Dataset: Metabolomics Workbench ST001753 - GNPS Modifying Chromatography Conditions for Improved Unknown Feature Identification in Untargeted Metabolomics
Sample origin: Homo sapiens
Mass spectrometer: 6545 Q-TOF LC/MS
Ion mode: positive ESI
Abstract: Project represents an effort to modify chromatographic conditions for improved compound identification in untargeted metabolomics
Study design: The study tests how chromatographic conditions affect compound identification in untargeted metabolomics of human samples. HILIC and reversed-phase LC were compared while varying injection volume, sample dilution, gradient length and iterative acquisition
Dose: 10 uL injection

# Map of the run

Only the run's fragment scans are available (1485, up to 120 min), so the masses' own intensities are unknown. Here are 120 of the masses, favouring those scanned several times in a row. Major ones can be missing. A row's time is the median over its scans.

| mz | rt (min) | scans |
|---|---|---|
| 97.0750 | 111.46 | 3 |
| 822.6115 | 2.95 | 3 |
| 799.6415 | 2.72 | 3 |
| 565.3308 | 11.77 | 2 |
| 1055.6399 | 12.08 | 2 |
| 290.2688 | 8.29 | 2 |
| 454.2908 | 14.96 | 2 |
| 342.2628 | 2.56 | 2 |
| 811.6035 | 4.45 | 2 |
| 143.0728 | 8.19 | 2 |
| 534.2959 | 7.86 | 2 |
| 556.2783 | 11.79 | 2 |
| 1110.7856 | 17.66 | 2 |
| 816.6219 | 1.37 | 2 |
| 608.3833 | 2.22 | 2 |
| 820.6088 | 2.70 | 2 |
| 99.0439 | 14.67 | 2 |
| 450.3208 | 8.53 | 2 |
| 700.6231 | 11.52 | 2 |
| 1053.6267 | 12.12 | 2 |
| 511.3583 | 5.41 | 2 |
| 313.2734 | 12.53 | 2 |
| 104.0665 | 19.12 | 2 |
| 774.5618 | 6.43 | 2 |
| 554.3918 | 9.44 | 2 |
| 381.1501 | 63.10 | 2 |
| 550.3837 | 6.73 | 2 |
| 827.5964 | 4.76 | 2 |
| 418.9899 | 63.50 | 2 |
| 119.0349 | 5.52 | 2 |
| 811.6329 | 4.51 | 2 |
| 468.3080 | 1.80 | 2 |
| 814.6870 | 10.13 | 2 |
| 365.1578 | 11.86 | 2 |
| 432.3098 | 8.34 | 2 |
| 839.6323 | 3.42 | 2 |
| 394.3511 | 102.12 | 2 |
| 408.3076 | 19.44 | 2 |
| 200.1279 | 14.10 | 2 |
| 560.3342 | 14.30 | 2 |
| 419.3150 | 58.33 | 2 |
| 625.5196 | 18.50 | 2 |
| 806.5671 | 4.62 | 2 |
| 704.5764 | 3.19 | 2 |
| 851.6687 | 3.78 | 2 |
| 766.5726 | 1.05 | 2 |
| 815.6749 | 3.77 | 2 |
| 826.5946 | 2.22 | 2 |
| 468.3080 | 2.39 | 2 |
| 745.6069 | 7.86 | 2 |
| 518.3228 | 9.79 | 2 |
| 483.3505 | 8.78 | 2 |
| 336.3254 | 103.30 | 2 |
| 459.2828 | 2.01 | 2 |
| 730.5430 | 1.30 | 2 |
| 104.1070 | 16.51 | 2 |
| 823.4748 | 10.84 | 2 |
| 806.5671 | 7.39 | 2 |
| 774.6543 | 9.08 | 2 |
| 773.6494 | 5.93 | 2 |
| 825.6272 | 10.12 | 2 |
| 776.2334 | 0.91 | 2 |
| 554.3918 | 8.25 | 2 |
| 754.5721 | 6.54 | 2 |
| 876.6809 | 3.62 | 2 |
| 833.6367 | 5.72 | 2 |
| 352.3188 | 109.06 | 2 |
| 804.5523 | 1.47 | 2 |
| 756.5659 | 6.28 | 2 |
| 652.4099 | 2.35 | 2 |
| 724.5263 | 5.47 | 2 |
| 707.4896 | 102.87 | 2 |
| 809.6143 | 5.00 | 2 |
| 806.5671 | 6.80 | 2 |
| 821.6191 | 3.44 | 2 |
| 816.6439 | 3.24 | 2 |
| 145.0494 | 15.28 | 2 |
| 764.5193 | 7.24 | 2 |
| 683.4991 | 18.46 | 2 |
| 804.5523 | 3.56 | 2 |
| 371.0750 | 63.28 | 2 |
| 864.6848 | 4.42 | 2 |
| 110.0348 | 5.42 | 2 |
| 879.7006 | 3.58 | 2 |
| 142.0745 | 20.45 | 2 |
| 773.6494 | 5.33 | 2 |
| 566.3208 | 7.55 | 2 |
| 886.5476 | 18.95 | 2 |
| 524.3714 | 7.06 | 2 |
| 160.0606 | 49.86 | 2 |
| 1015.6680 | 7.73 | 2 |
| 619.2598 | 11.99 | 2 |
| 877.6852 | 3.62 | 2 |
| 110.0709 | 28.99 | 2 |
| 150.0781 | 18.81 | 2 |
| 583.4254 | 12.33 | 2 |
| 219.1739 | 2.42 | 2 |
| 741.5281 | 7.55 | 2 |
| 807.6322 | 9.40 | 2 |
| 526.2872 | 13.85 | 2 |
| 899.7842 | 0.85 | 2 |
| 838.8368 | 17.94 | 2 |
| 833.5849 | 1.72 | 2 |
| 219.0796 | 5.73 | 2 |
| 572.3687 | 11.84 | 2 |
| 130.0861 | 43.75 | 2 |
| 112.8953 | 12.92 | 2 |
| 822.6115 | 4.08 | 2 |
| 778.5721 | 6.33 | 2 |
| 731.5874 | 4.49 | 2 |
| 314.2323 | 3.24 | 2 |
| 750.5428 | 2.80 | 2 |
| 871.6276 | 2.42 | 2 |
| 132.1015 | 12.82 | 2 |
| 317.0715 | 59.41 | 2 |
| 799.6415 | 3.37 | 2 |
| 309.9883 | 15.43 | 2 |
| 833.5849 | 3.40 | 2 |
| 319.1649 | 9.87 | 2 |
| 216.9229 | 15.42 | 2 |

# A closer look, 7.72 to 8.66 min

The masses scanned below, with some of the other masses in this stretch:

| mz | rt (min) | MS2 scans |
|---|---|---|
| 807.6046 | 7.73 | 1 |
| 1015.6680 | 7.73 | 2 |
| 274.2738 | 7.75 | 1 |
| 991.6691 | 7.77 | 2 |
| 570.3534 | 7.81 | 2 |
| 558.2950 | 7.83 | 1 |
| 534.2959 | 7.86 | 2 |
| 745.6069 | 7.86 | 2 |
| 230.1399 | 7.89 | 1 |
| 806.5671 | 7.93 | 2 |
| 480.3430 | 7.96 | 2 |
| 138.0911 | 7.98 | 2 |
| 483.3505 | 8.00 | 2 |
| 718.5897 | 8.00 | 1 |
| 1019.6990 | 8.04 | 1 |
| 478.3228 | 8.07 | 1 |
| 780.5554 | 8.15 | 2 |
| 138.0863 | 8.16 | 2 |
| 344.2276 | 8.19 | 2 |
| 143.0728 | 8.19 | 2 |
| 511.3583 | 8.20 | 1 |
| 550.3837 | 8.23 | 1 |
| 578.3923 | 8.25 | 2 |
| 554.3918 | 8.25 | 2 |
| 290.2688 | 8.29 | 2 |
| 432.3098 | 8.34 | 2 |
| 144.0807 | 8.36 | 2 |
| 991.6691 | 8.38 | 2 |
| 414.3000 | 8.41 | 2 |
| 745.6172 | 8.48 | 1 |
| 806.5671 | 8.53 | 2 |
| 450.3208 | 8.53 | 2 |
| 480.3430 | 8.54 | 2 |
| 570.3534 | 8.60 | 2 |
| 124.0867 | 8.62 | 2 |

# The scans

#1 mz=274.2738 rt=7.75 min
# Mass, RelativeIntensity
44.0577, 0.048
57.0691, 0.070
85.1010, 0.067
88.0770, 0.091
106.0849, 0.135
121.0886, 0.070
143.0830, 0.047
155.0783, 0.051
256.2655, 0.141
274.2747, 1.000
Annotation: Fragment formulas: 85.1010 C6H13+, 57.0691 C4H9+. Ion formula C16H36NO2+; adduct and structure open.

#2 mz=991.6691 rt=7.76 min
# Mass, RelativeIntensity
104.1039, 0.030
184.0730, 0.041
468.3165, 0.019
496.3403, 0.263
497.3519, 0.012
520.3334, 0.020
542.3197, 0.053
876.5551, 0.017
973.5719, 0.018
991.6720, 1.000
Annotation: Ion formula probably C48H101N2O14P2+. Estimated probability 0.82.

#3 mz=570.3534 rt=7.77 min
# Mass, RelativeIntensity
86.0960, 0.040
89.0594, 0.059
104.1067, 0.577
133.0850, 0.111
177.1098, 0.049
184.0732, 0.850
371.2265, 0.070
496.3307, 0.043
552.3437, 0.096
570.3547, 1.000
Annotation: Neutral losses: H2O to 552.3437. Assigned product ions: 552.3437 C30H51NO6P+, 184.0732 C5H15NO4P+, 104.1067 C5H14NO+, 86.0960 C5H12N+. Probably LPC 22:5, C30H52NO7P, as [M+H]+. Estimated probability 0.87.

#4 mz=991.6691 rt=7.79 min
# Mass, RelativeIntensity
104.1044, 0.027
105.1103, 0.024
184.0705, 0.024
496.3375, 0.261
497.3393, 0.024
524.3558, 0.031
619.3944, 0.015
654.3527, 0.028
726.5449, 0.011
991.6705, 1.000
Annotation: Probably LPC 16:0, C24H50NO7P, as [2M+H]+. Another ion of the same compound would help confirm this. Estimated probability 0.73.

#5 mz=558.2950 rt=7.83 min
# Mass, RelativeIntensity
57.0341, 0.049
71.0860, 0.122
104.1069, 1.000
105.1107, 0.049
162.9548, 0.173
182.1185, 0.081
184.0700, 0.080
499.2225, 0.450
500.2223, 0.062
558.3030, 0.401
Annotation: Neutral losses: C3H9N to 499.2225. Assigned product ions: 499.2225 C23H41KO7P+, 162.9548 C2H5KO4P+, 104.1069 C5H14NO+. Tentatively the lipid LPC 18:2 (C26H50NO7P, [M+K]+). Estimated probability 0.54.

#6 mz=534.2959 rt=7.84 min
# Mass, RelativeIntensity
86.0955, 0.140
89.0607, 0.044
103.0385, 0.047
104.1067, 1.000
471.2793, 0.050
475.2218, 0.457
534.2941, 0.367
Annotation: Elutes with scan 4, and together they fit one molecule, C24H50NO7P, as [2M+H]+ there and [M+K]+ here. Neutral losses: C3H9N to 475.2218. Assigned ions: 475.2218 C21H41KO7P+, 104.1067 C5H14NO+, 103.0385 C4H7O3+, 86.0955 C5H12N+. Probably LPC 16:0, C24H50NO7P, as [M+K]+. Estimated probability 0.81.

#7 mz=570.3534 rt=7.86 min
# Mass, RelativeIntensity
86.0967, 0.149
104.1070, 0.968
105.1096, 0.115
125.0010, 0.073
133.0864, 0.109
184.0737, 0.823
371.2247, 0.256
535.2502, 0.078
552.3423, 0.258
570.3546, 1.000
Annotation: Lipid: LPC 22:5 (C30H52NO7P, [M+H]+).

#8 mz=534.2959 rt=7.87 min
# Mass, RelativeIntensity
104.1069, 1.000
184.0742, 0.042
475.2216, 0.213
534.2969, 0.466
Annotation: Elutes with scan 4, and the two masses fit one molecule, C24H50NO7P, as [2M+H]+ there and [M+K]+ here. Neutral losses: C3H9N to 475.2216. Probably LPC 16:0, C24H50NO7P, as [M+K]+. Estimated probability 0.80.

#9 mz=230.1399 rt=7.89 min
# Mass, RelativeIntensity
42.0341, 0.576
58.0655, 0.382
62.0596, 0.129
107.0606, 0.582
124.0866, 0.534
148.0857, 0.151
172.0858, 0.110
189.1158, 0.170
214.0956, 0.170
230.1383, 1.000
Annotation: Ion formula C12H16N5+; adduct and structure open. Estimated probability 0.94. Likely class: Diazines.

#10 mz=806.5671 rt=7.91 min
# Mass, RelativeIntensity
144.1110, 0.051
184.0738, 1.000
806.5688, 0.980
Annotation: Level 3: PC 38:6 | C46H80NO8P | [M+H]+.

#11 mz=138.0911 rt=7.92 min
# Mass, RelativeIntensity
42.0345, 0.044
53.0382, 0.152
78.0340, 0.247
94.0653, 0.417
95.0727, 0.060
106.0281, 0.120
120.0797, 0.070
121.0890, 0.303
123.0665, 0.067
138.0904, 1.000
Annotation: Assigned product ions: 94.0653 C6H8N+, 78.0340 C5H4N+. Likely formula C8H11NO ([M+H]+, ion C8H12NO+). Estimated probability 0.91.

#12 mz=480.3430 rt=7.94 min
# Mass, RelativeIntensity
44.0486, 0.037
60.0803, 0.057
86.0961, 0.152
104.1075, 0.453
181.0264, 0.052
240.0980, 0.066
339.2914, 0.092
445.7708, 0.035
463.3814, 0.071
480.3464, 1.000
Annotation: Probably LPC O-16:1, C24H50NO6P, as [M+H]+. Estimated probability 0.81.

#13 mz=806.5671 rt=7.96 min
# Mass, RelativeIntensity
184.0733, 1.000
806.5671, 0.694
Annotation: Likely formula C46H80NO8P ([M+H]+, ion C46H81NO8P+). Estimated probability 0.92. Likely class: Glycerophospholipids.

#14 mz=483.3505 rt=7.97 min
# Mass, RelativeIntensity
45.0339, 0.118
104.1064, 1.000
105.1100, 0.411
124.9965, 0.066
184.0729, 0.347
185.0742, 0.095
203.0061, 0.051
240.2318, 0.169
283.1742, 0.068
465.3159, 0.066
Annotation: By mass alone: 104.1064 C5H14NO+, 45.0339 C2H5O+. Formula: undetermined. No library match.

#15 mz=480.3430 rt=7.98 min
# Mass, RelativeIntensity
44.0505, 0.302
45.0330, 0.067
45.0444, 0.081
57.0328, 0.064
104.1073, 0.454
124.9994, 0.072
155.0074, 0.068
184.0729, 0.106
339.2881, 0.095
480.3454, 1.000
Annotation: Fragments: 339.2881 C21H39O3+, 184.0729 C5H15NO4P+, 124.9994 C2H6O4P+, 104.1073 C5H14NO+, 57.0328 C3H5O+, 45.0330 C2H5O+. Probably LPC O-16:1, C24H50NO6P, as [M+H]+. Estimated probability 0.75.

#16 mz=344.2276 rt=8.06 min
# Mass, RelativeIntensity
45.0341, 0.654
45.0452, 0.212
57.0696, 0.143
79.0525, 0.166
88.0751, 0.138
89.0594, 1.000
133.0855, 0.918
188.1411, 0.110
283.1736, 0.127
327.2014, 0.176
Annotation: [M+NH4]+ of C14H30O8: heptaethylene glycol, OCCOCCOCCOCCOCCOCCOCCO. Estimated probability 0.93. Likely class: Organooxygen compounds.
Structure candidates for C14H30O8 [M+NH4]+, most likely first: heptaethylene glycol, OCCOCCOCCOCCOCCOCCOCCO (0.93); not listed (0.07)

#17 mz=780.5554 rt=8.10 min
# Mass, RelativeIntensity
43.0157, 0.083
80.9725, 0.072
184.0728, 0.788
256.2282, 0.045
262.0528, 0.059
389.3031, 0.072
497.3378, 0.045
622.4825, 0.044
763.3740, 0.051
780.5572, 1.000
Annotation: Lipid: PC 36:5 (C44H78NO8P, [M+H]+).

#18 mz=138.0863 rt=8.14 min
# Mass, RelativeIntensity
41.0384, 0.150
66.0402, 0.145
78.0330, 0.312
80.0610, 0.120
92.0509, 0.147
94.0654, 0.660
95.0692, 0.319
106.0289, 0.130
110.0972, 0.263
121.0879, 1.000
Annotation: Formula: undetermined. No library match.

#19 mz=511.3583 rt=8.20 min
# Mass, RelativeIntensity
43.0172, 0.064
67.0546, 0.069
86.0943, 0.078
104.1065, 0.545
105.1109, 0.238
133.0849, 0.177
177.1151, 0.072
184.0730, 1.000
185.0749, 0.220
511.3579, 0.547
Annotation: By mass alone: 104.1065 C5H14NO+, 67.0546 C5H7+, 43.0172 C2H3O+. Formula: undetermined. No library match.

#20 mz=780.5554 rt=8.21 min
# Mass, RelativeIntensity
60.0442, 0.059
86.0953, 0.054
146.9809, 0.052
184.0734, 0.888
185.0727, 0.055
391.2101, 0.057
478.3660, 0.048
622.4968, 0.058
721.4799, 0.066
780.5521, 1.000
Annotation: Fragments: 721.4799 C41H70O8P+, 622.4968 C37H69NO4P+, 184.0734 C5H15NO4P+, 60.0442 C2H6NO+. Likely formula C44H78NO8P ([M+H]+, ion C44H79NO8P+). Estimated probability 0.89. Likely class: Glycerophospholipids.

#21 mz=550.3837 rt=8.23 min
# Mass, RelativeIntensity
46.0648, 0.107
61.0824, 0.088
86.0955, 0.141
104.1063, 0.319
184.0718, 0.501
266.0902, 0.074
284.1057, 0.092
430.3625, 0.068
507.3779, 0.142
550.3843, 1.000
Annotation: Fragments: 507.3779 C27H56O6P+, 104.1063 C5H14NO+. lysophosphatidylcholine; LPC 20:1; C28H56NO7P; [M+H]+.

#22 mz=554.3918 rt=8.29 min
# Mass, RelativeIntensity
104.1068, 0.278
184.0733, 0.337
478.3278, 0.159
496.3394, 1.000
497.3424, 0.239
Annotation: Assigned ions: 496.3394 C24H51NO7P+, 184.0733 C5H15NO4P+, 104.1068 C5H14NO+. Likely formula C26H53N2O7P ([M+NH4]+, ion C26H57N3O7P+). Estimated probability 0.70.

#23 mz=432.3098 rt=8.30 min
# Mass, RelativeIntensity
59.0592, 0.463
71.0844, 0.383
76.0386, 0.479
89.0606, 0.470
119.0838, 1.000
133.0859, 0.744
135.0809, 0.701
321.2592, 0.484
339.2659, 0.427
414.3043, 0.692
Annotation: Peaks explained: 339.2659 C24H35O+, 135.0809 C9H11O+, 76.0386 C2H6NO2+. Ion formula C26H42NO4+; adduct and structure open.

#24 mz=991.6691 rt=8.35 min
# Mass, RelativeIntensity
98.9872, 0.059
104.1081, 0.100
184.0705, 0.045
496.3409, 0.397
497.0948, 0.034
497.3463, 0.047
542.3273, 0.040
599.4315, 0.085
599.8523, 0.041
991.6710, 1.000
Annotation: Ion formula probably C48H101N2O14P2+. Estimated probability 0.82.

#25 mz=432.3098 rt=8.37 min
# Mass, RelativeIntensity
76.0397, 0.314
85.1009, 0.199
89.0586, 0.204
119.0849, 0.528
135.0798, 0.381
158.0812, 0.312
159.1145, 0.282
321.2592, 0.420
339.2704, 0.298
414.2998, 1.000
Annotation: Ion formula C26H42NO4+; adduct and structure open. Estimated probability 1.00.

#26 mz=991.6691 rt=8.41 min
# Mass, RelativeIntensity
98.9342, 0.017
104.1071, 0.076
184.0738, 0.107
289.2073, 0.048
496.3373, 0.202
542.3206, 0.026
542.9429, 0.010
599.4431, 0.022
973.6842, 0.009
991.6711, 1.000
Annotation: Ion formula C48H101N2O14P2+; adduct and structure open. Estimated probability 0.99. Likely class: Glycerophospholipids.

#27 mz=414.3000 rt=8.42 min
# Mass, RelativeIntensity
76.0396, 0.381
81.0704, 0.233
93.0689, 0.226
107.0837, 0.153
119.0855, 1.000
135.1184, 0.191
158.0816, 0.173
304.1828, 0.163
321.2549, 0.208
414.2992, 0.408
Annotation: Assigned product ions: 119.0855 C9H11+, 76.0396 C2H6NO2+. Ion formula C26H40NO3+; adduct and structure open. Estimated probability 0.99. Likely class: Steroids and steroid derivatives.
Structure candidates for C26H41NO4 [M+H-H2O]+, most likely first: CC(CCC(=O)NCC(=O)O)C1CCC2C3CC=C4CC(O)CCC4(C)C3CCC12C (0.21); not listed (0.79)

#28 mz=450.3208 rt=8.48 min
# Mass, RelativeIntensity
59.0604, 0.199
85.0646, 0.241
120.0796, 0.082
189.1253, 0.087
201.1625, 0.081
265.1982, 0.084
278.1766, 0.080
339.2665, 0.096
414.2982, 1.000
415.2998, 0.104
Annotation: Fragments: 414.2982 C26H40NO3+, 339.2665 C24H35O+, 120.0796 C8H10N+, 85.0646 C5H9O+. Tentatively glycodeoxycholic acid, CC(CCC(=O)NCC(=O)O)C1CCC2C3CCC4CC(O)CCC4(C)C3CC(O)C12C (C26H43NO5, [M+H]+). Estimated probability 0.58.
Structure candidates for C26H43NO5 [M+H]+, most likely first: glycodeoxycholic acid, CC(CCC(=O)NCC(=O)O)C1CCC2C3CCC4CC(O)CCC4(C)C3CC(O)C12C (0.58); CC(CCC(=O)OC(=O)CN)C1CCC2C3C(O)CC4CC(O)CCC4(C)C3CCC12C (0.05); Glycohyodeoxycholic acid, CC(CCC(=O)NCC(=O)O)C1CCC2C3CC(O)C4CC(O)CCC4(C)C3CCC12C (0.03); not listed (0.34)

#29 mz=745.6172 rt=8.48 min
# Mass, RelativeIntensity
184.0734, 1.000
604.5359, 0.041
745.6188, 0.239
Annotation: Fragments are those of a sphingomyelin. Mass fits SM 37:1;O2, C42H85N2O6P, as [M+H]+.

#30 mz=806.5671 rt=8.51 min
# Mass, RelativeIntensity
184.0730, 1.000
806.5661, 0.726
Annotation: Lipid: PC 38:6 (C46H80NO8P, [M+H]+).

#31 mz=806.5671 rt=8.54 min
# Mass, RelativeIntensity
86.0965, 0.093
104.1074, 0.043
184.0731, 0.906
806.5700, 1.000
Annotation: Fragments are those of a phosphatidylcholine. Mass fits PC 38:6, C46H80NO8P, as [M+H]+.

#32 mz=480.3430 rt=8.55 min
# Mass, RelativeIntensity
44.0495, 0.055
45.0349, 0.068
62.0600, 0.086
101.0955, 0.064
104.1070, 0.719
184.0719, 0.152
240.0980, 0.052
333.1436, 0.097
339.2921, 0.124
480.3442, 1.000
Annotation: Peaks explained: 104.1070 C5H14NO+, 101.0955 C6H13O+, 62.0600 C2H8NO+. Likely formula C24H50NO6P ([M+H]+, ion C24H51NO6P+). Estimated probability 0.90. Likely class: Glycerophospholipids.

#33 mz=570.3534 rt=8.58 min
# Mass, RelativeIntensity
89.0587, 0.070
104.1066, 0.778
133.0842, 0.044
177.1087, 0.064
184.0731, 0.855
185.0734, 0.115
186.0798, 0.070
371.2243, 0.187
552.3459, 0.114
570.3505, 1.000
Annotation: Assigned product ions: 552.3459 C30H51NO6P+, 184.0731 C5H15NO4P+, 104.1066 C5H14NO+. Lipid: LPC 22:5 (C30H52NO7P, [M+H]+).

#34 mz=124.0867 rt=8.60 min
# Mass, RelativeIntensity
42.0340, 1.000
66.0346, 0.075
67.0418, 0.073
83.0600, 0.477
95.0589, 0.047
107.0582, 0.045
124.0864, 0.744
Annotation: Fragments: 83.0600 C4H7N2+, 42.0340 C2H4N+. Ion formula C6H10N3+; adduct and structure open. Estimated probability 0.98.

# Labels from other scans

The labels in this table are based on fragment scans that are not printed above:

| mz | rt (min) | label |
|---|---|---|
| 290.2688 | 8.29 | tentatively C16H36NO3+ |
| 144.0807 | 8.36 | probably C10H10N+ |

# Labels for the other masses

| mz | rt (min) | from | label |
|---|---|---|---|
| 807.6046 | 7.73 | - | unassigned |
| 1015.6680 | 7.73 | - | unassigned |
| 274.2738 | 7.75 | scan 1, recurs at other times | probably C16H36NO2+ (perhaps background, or a peak's tail) |
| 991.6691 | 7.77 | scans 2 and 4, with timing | probably [2M+H]+ of the molecule that gives 534.2959 (likely LPC 16:0) |
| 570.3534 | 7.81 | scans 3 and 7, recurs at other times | likely LPC 22:5, C30H52NO7P [M+H]+ (perhaps background, or a peak's tail) |
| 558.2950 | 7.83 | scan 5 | tentatively LPC 18:2, C26H50NO7P [M+K]+ |
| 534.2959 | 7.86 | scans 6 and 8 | likely LPC 16:0, C24H50NO7P [M+K]+ |
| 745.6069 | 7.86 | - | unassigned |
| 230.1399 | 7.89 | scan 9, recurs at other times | C12H16N5+ (perhaps background, or a peak's tail) |
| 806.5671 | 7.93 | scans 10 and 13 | PC 38:6, C46H80NO8P [M+H]+ |
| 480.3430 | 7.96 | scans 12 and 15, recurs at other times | likely LPC O-16:1, C24H50NO6P [M+H]+ (perhaps background, or a peak's tail) |
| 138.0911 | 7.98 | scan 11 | probably C8H11NO [M+H]+ |
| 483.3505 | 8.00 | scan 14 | unassigned |
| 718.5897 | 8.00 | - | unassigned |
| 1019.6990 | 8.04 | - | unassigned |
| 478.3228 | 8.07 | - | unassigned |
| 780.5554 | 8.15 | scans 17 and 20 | PC 36:5, C44H78NO8P [M+H]+ |
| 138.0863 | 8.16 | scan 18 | unassigned |
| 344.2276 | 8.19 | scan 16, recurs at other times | heptaethylene glycol, C14H30O8 [M+NH4]+, usually a lab contaminant (perhaps background, or a peak's tail) |
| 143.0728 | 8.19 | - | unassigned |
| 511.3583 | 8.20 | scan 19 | unassigned |
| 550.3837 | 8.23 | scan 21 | LPC 20:1, C28H56NO7P [M+H]+ |
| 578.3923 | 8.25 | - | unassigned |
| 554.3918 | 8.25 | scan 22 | probably C26H53N2O7P [M+NH4]+ |
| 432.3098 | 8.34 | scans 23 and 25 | probably C26H42NO4+ |
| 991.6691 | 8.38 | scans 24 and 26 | tentatively C48H101N2O14P2+ |
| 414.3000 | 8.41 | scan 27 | C26H40NO3+ |
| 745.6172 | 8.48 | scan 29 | SM 37:1;O2, C42H85N2O6P [M+H]+ |
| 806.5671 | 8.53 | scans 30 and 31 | PC 38:6, C46H80NO8P [M+H]+ |
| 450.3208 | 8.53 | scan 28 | tentatively glycodeoxycholic acid, C26H43NO5 [M+H]+ |
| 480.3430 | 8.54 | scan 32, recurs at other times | probably C24H50NO6P [M+H]+ (perhaps background, or a peak's tail) |
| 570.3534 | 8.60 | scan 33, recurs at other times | LPC 22:5, C30H52NO7P [M+H]+ (perhaps background, or a peak's tail) |
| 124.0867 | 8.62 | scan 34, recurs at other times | C6H10N3+ (perhaps background, or a peak's tail) |

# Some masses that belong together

- At 7.86 min, 2 masses probably come from one molecule, likely LPC 16:0 (C24H50NO7P): 534.2959 [M+K]+ and 991.6691 [2M+H]+.